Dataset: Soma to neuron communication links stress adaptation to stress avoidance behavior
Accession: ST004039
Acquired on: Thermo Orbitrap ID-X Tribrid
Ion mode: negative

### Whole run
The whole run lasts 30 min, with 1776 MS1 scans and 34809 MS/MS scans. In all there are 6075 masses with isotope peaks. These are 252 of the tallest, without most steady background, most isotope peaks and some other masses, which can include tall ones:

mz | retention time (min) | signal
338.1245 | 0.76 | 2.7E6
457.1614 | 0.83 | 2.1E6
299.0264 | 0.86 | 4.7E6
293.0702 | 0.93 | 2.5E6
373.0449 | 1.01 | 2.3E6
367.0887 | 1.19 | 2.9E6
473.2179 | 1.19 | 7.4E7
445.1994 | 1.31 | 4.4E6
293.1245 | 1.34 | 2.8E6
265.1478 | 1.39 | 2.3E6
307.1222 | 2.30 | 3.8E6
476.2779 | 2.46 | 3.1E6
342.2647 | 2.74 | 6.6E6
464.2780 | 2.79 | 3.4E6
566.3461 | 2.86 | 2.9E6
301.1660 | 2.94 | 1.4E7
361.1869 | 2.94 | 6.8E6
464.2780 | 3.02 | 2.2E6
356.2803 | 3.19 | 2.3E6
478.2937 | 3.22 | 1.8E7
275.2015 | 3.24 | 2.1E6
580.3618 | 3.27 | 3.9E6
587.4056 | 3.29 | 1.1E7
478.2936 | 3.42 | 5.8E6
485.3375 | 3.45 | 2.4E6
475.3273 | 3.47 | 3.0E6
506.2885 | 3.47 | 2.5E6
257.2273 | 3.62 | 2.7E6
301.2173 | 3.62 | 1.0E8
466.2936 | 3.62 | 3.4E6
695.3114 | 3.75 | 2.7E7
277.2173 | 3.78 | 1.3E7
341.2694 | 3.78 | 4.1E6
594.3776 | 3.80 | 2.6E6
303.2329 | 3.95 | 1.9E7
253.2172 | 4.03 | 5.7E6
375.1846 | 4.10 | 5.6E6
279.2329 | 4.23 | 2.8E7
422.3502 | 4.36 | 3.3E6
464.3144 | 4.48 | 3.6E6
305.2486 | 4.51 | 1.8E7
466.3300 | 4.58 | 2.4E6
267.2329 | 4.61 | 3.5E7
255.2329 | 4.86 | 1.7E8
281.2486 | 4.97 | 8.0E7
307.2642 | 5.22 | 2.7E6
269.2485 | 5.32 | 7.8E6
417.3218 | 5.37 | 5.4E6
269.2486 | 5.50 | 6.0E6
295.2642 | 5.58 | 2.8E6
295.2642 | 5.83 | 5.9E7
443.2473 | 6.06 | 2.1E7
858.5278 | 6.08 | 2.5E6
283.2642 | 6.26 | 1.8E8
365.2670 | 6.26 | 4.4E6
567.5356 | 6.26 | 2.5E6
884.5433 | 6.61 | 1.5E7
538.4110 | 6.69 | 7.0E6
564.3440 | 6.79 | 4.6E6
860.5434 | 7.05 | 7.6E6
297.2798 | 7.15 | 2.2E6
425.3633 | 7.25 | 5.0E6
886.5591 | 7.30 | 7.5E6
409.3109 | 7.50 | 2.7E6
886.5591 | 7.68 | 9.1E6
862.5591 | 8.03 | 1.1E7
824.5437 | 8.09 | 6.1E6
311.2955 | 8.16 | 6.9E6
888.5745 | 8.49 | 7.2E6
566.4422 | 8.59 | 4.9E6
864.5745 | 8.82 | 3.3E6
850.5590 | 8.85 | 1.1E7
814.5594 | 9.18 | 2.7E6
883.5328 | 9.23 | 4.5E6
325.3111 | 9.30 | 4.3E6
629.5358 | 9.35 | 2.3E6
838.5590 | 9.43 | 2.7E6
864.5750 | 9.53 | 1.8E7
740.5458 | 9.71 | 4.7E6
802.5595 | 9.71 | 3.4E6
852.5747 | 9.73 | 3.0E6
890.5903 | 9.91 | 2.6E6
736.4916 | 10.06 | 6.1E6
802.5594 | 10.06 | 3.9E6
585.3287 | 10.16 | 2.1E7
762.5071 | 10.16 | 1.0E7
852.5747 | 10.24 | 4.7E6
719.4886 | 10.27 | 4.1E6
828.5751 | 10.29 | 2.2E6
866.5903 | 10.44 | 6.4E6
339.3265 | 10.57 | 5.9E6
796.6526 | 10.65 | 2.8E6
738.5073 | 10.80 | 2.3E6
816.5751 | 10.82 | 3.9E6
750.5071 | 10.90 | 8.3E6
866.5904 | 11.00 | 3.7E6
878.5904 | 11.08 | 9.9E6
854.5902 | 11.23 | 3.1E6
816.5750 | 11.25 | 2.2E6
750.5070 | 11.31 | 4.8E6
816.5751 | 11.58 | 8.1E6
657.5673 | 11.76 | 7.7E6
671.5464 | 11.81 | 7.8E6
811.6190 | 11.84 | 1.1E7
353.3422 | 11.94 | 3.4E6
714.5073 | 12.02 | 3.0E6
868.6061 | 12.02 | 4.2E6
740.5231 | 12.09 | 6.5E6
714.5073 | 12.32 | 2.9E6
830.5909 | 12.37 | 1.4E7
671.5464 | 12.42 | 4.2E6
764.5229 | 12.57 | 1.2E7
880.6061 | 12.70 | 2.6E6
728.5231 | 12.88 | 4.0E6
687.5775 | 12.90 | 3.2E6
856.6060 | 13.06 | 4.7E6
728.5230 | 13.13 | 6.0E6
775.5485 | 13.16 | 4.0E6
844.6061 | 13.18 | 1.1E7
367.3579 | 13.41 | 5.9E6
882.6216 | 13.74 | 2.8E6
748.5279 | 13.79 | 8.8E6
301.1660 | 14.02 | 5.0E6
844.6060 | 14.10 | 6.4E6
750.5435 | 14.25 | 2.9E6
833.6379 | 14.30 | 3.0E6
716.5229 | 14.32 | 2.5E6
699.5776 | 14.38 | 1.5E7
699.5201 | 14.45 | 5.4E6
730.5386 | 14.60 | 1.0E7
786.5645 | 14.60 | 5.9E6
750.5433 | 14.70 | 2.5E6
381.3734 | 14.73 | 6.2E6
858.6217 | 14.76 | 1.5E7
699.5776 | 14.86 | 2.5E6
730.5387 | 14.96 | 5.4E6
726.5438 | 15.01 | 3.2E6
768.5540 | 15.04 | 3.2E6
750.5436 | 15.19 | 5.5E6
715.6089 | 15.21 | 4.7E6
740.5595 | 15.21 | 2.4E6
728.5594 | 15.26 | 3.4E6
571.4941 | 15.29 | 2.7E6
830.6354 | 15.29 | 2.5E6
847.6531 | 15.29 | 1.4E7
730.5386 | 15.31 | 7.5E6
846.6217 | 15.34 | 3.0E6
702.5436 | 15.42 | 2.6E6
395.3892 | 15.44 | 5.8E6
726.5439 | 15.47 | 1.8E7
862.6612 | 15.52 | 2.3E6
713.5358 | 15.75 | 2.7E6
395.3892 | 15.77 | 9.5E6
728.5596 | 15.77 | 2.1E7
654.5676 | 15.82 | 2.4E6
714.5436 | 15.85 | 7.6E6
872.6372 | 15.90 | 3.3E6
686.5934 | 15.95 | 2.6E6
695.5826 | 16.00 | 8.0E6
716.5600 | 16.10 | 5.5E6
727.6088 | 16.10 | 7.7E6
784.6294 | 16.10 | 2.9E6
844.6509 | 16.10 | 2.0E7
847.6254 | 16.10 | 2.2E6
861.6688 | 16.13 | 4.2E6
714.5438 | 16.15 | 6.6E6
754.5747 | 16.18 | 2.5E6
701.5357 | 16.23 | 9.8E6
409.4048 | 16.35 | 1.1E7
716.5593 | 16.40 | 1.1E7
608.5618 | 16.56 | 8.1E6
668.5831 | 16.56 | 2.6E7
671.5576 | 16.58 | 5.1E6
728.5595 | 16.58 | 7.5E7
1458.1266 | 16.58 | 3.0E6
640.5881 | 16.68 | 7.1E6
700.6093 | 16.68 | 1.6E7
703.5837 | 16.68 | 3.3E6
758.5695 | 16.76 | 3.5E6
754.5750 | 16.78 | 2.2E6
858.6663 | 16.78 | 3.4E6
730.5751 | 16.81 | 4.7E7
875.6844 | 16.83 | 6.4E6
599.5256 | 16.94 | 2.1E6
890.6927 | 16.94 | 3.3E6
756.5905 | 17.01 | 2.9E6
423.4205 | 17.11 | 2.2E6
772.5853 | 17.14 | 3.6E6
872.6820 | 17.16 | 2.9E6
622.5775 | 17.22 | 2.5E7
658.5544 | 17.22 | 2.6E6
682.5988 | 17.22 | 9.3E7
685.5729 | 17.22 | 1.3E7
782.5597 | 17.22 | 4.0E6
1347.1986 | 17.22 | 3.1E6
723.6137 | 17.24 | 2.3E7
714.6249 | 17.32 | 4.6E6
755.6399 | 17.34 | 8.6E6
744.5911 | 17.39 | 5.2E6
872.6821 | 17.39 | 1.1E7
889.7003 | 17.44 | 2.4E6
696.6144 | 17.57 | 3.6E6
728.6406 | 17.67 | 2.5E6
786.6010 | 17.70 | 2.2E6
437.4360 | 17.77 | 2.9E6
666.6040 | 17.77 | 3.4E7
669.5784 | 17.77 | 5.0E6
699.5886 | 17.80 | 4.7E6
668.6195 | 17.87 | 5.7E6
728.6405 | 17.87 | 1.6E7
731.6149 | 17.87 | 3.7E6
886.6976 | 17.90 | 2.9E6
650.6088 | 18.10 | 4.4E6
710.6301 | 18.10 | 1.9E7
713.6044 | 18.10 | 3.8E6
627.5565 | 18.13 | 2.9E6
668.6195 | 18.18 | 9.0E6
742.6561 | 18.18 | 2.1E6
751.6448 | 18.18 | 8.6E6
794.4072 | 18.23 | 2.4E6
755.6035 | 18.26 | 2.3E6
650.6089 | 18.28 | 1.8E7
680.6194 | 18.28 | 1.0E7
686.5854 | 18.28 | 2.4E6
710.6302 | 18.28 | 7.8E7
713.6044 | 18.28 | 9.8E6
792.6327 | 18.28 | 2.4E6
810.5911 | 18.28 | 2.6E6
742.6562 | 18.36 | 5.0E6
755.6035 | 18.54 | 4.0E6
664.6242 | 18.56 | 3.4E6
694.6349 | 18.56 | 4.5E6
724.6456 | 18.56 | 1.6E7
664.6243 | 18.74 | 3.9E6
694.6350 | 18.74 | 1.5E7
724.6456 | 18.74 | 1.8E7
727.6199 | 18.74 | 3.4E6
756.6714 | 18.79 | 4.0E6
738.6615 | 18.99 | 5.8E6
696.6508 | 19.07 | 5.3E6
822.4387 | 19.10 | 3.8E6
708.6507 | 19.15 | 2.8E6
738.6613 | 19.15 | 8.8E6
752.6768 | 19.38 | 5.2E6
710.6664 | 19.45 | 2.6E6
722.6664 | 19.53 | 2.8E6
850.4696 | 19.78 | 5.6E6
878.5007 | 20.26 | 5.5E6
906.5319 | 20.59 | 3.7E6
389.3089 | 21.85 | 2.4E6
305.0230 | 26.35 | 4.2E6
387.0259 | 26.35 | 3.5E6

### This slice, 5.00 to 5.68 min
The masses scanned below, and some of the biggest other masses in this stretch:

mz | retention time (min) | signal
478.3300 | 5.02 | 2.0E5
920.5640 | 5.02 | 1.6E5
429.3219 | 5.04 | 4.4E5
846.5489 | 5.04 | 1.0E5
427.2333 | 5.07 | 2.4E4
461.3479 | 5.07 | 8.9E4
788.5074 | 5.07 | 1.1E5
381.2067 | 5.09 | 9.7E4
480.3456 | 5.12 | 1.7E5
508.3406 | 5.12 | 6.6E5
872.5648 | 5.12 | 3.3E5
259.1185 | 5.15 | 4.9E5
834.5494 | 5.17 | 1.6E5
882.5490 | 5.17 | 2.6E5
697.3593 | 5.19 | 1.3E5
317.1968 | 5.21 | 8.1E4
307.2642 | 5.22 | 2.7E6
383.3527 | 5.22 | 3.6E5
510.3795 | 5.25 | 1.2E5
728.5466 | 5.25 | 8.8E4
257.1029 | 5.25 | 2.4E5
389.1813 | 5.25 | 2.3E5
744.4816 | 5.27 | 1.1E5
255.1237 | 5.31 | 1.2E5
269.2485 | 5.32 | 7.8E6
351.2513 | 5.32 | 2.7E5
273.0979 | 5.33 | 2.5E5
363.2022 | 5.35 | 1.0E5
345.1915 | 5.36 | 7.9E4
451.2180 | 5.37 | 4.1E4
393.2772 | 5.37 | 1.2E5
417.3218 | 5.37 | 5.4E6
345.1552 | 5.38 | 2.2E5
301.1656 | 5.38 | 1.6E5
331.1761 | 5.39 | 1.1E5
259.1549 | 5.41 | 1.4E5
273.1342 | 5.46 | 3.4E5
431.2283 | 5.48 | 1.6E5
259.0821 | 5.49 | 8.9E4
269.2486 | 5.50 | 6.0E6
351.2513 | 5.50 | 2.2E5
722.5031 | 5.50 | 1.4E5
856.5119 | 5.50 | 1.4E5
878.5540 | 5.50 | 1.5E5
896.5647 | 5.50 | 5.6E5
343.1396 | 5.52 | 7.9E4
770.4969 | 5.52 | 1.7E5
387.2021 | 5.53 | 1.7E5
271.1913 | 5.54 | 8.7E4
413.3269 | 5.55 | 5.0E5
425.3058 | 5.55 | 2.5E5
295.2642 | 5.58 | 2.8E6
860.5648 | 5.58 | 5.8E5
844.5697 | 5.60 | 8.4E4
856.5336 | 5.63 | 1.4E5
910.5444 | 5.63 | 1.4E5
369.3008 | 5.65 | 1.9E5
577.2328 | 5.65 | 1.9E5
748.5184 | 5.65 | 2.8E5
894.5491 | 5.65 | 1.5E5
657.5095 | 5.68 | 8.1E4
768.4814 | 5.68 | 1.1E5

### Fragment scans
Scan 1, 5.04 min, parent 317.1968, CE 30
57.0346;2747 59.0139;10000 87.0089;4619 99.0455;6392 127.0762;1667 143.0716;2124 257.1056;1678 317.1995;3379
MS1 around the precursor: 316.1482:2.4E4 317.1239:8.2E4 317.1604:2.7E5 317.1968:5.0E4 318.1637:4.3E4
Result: The ion is C16H29O6-. (p = 0.98).
Annotated peaks:
  57.0346: C3H5O-
  59.0139: C2H3O2-
  87.0089: C3H3O3-
  99.0455: C5H7O2-
  127.0762: C7H11O2- (loss of C9H18O4)
  143.0716: C7H11O3- (loss of C9H18O3)
  317.1995: C16H29O6- (precursor)

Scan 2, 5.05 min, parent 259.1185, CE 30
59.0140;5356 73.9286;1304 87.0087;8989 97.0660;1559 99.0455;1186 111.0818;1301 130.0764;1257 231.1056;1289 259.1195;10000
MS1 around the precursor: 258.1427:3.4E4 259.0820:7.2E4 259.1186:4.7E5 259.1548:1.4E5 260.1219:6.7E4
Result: The ion is C12H19O6-. (p = 0.99).
Annotated peaks:
  59.0140: C2H3O2-
  87.0087: C3H3O3- (loss of C9H16O3)
  97.0660: C6H9O- (loss of C6H10O5)
  99.0455: C5H7O2- (loss of C7H12O4)
  111.0818: C7H11O- (loss of C5H8O5)
  259.1195: C12H19O6- (precursor)

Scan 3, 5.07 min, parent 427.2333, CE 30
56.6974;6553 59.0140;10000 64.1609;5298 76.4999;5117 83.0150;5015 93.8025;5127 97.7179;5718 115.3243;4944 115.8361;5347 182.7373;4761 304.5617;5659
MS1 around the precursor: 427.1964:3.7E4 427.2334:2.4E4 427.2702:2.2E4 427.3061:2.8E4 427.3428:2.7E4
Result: The ion is C22H35O8-. Some main peaks are unassigned, so the spectrum may be mixed. The spectrum may be mixed.

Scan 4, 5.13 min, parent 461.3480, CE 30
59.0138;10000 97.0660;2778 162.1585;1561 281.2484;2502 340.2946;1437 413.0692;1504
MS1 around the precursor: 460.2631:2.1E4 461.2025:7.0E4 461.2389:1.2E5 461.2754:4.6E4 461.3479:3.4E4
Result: Formula candidates: C25H49O7-, score 0.60. If right, neutral C25H50O7, [M-H]-. Under C25H49O7-: fragment formulas: 281.2484 C18H33O2-, 97.0660 C6H9O-, 59.0138 C2H3O2-. The spectrum may be mixed.

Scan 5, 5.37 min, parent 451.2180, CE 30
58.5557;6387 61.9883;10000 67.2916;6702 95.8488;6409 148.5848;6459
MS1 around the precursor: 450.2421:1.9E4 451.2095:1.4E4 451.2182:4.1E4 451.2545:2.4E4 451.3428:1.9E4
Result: Tentative composition C20H35O11-. This ion alone may not settle the call. Some main peaks are unassigned, so the spectrum may be mixed. The spectrum may be mixed.

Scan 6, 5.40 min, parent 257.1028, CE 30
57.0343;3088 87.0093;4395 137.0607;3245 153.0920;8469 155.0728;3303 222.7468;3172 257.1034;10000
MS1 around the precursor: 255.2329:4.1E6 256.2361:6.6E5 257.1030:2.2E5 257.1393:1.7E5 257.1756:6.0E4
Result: The ion is C12H17O6-. (p = 0.98).
Annotated peaks:
  57.0343: C3H5O-
  87.0093: C3H3O3- (loss of C9H14O3)
  137.0607: C8H9O2- (loss of C4H8O4)
  153.0920: C9H13O2- (loss of C3H4O4)
  257.1034: C12H17O6- (precursor)

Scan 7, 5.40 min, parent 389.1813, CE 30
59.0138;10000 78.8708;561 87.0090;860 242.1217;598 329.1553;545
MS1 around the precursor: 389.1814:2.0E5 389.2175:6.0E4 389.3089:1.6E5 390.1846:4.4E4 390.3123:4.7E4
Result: The ion is C18H29O9-. (p = 0.97).
Annotated peaks:
  59.0138: C2H3O2-
  87.0090: C3H3O3-

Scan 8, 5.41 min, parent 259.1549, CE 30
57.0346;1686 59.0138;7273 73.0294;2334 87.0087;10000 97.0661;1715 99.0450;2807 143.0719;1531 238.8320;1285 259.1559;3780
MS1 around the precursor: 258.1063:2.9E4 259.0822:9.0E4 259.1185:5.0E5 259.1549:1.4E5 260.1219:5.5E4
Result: The ion is C13H23O5-. (p = 1.00).
Annotated peaks:
  57.0346: C3H5O-
  59.0138: C2H3O2-
  73.0294: C3H5O2- (loss of C10H18O3)
  87.0087: C3H3O3- (loss of C10H20O2)
  97.0661: C6H9O- (loss of C7H14O4)
  99.0450: C5H7O2- (loss of C8H16O3)
  143.0719: C7H11O3- (loss of C6H12O2)
  259.1559: C13H23O5- (precursor)

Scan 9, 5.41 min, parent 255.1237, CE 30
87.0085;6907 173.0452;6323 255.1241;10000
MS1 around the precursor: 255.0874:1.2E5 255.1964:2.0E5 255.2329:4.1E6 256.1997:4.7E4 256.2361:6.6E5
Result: Tentative composition C13H19O5-. (p = 0.83) The spectrum may be mixed.
Annotated peaks:
  87.0085: C3H3O3- (loss of C10H16O2)
  173.0452: C7H9O5- (loss of C6H10)
  255.1241: C13H19O5- (precursor)

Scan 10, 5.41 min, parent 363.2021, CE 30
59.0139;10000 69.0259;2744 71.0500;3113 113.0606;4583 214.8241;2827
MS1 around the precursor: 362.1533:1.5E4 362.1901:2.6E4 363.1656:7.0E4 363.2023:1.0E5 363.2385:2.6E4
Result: The ion is C17H31O8-. (p = 0.94).
Annotated peaks:
  59.0139: C2H3O2-
  71.0500: C4H7O-
  113.0606: C6H9O2-

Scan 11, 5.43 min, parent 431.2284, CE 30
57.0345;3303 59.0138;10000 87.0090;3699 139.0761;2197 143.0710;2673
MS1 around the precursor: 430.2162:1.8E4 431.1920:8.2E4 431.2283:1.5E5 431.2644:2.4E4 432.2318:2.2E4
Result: The ion is C21H35O9-. (p = 0.96).
Annotated peaks:
  57.0345: C3H5O-
  59.0138: C2H3O2-
  87.0090: C3H3O3-
  139.0761: C8H11O2-
  143.0710: C7H11O3-

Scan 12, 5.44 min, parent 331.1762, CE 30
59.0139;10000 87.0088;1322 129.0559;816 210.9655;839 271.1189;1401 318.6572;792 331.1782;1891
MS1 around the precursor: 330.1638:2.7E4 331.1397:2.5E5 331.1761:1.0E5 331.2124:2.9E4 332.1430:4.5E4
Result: The ion is C16H27O7-. (p = 0.98).
Annotated peaks:
  59.0139: C2H3O2-
  87.0088: C3H3O3-
  129.0559: C6H9O3-
  271.1189: C13H19O6- (loss of C3H8O)
  331.1782: C16H27O7- (precursor)

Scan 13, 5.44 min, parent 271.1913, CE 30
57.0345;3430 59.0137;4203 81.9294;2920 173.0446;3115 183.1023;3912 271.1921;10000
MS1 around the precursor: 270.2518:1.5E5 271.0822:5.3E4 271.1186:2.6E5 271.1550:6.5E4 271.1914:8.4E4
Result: The ion is C15H27O4-. (p = 0.90).
Annotated peaks:
  57.0345: C3H5O-
  59.0137: C2H3O2-
  183.1023: C10H15O3- (loss of C5H12O)
  271.1921: C15H27O4- (precursor)

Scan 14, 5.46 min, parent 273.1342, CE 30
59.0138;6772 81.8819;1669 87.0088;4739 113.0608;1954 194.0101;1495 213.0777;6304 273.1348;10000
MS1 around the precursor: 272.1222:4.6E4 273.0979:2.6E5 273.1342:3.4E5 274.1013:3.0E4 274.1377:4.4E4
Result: The ion is C13H21O6-. (p = 1.00).
Annotated peaks:
  59.0138: C2H3O2-
  87.0088: C3H3O3- (loss of C10H18O3)
  113.0608: C6H9O2- (loss of C7H12O4)
  213.0777: C10H13O5- (loss of C3H8O)
  273.1348: C13H21O6- (precursor)

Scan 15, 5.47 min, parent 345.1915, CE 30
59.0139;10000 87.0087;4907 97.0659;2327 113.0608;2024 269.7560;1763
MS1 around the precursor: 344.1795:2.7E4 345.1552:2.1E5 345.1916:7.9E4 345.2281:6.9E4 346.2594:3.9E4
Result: The ion is C17H29O7-. (p = 0.97).
Annotated peaks:
  59.0139: C2H3O2-
  87.0087: C3H3O3-
  97.0659: C6H9O-
  113.0608: C6H9O2-

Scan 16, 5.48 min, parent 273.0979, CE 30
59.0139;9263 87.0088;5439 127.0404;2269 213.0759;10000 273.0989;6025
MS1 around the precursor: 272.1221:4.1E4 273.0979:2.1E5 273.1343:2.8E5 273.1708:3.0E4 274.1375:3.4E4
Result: The ion is C12H17O7-. (p = 0.99).
Annotated peaks:
  59.0139: C2H3O2-
  87.0088: C3H3O3- (loss of C9H14O4)
  127.0404: C6H7O3- (loss of C6H10O4)
  213.0759: C10H13O5- (loss of C2H4O2)
  273.0989: C12H17O7- (precursor)

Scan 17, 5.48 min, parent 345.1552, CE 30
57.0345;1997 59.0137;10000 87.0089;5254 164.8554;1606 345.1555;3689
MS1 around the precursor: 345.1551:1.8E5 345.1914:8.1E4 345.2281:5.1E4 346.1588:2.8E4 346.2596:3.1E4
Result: The ion is C16H25O8-. (p = 0.98).
Annotated peaks:
  57.0345: C3H5O-
  59.0137: C2H3O2-
  87.0089: C3H3O3-
  345.1555: C16H25O8- (precursor)

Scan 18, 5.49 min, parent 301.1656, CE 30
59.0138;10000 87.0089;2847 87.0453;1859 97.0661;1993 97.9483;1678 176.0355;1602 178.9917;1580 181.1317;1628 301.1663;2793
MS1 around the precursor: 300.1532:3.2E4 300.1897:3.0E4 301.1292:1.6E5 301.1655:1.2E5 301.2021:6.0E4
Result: The ion is C15H25O6-. (p = 0.99).
Annotated peaks:
  59.0138: C2H3O2-
  87.0089: C3H3O3-
  87.0453: C4H7O2-
  97.0661: C6H9O-
  301.1663: C15H25O6- (precursor)

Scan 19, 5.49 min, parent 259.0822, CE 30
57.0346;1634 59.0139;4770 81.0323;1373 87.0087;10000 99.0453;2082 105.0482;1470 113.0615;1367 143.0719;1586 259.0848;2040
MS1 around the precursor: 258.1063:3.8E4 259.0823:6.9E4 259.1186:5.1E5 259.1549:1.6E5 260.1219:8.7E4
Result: The ion is C11H15O7-. (p = 0.99).
Annotated peaks:
  57.0346: C3H5O-
  59.0139: C2H3O2-
  87.0087: C3H3O3- (loss of C8H12O4)
  99.0453: C5H7O2- (loss of C6H8O5)
  113.0615: C6H9O2- (loss of C5H6O5)
  143.0719: C7H11O3- (loss of C4H4O4)
  259.0848: C11H15O7- (precursor)

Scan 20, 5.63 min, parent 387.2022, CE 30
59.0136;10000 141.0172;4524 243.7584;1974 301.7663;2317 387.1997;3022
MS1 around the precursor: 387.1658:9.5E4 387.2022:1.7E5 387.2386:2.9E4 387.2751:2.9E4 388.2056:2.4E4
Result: The ion is C19H31O8-. A better scan would help confirm this. (p = 0.96) The spectrum may be mixed.
Annotated peaks:
  59.0136: C2H3O2-
  387.1997: C19H31O8- (precursor)

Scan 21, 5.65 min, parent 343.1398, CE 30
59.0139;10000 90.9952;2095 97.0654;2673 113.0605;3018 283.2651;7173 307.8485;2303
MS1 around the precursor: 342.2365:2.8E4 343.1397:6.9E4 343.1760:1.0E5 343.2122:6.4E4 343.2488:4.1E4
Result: Tentative composition C16H23O8-. A better scan would help confirm this. (p = 0.88) The spectrum may be mixed.
Annotated peaks:
  59.0139: C2H3O2-
  97.0654: C6H9O-
  113.0605: C6H9O2-

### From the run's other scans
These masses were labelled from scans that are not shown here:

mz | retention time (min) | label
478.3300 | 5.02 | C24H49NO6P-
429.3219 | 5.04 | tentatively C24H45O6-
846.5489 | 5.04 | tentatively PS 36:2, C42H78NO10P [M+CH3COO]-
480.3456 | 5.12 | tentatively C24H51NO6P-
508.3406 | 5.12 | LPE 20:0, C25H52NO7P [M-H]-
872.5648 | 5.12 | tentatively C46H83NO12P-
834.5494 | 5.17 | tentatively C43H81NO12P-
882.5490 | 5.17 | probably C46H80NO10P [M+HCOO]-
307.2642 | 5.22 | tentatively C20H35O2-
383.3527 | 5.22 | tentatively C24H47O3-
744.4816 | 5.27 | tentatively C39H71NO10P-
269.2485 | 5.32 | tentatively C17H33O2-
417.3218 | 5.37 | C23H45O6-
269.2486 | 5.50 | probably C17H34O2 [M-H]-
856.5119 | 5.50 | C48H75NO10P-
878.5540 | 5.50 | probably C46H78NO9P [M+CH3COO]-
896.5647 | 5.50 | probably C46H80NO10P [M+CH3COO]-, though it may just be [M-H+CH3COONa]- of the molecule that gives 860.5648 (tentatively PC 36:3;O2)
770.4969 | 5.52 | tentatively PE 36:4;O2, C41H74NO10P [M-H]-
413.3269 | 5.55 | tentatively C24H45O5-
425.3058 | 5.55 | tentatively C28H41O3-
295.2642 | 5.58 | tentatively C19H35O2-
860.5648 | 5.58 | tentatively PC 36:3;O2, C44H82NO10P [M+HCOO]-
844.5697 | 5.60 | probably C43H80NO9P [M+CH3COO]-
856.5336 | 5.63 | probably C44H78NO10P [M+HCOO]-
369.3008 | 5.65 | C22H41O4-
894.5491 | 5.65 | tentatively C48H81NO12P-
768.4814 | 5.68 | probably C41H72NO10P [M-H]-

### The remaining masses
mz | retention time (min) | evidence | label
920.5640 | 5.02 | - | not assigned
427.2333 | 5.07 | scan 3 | probably C22H35O8- (the spectrum may be mixed)
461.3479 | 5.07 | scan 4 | not assigned
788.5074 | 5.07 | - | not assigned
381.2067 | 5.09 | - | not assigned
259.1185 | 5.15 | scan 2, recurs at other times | C12H19O6- (perhaps background, or a peak's tail)
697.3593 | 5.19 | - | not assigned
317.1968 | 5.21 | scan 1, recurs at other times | C16H29O6- (perhaps background, or a peak's tail)
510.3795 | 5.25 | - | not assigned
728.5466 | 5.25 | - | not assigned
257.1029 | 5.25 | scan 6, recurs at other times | C12H17O6- (perhaps background, or a peak's tail)
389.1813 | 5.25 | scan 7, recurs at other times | C18H29O9- (perhaps background, or a peak's tail)
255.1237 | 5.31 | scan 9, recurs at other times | tentatively C13H19O5- (the spectrum may be mixed) (perhaps background, or a peak's tail)
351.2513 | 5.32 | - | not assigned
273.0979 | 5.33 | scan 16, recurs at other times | C12H17O7- (perhaps background, or a peak's tail)
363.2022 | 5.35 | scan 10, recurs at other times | C17H31O8- (perhaps background, or a peak's tail)
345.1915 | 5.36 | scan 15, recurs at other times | C17H29O7- (perhaps background, or a peak's tail)
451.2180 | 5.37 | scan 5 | tentatively C20H35O11- (the spectrum may be mixed)
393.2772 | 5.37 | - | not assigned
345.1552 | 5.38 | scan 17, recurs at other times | C16H25O8- (perhaps background, or a peak's tail)
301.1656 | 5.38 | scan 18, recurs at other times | C15H25O6- (perhaps background, or a peak's tail)
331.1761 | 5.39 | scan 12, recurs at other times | C16H27O7- (perhaps background, or a peak's tail)
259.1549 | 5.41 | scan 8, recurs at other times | C13H23O5- (perhaps background, or a peak's tail)
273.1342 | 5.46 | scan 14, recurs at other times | C13H21O6- (perhaps background, or a peak's tail)
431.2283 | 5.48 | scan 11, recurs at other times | C21H35O9- (perhaps background, or a peak's tail)
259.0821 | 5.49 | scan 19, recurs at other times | C11H15O7- (perhaps background, or a peak's tail)
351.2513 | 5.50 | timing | probably [M-H+CH3COONa]- of the molecule that gives 269.2486 (C17H34O2)
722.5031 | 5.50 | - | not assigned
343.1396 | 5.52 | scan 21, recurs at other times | tentatively C16H23O8- (the spectrum may be mixed) (perhaps background, or a peak's tail)
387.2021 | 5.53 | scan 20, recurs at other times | probably C19H31O8- (the spectrum may be mixed) (perhaps background, or a peak's tail)
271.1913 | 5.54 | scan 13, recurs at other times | C15H27O4- (perhaps background, or a peak's tail)
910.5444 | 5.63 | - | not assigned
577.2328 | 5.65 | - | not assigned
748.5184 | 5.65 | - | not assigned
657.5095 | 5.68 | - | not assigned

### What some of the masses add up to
- At 5.50 min, 2 masses probably come from one molecule, C17H34O2: 269.2486 [M-H]- and 351.2513 [M-H+CH3COONa]-.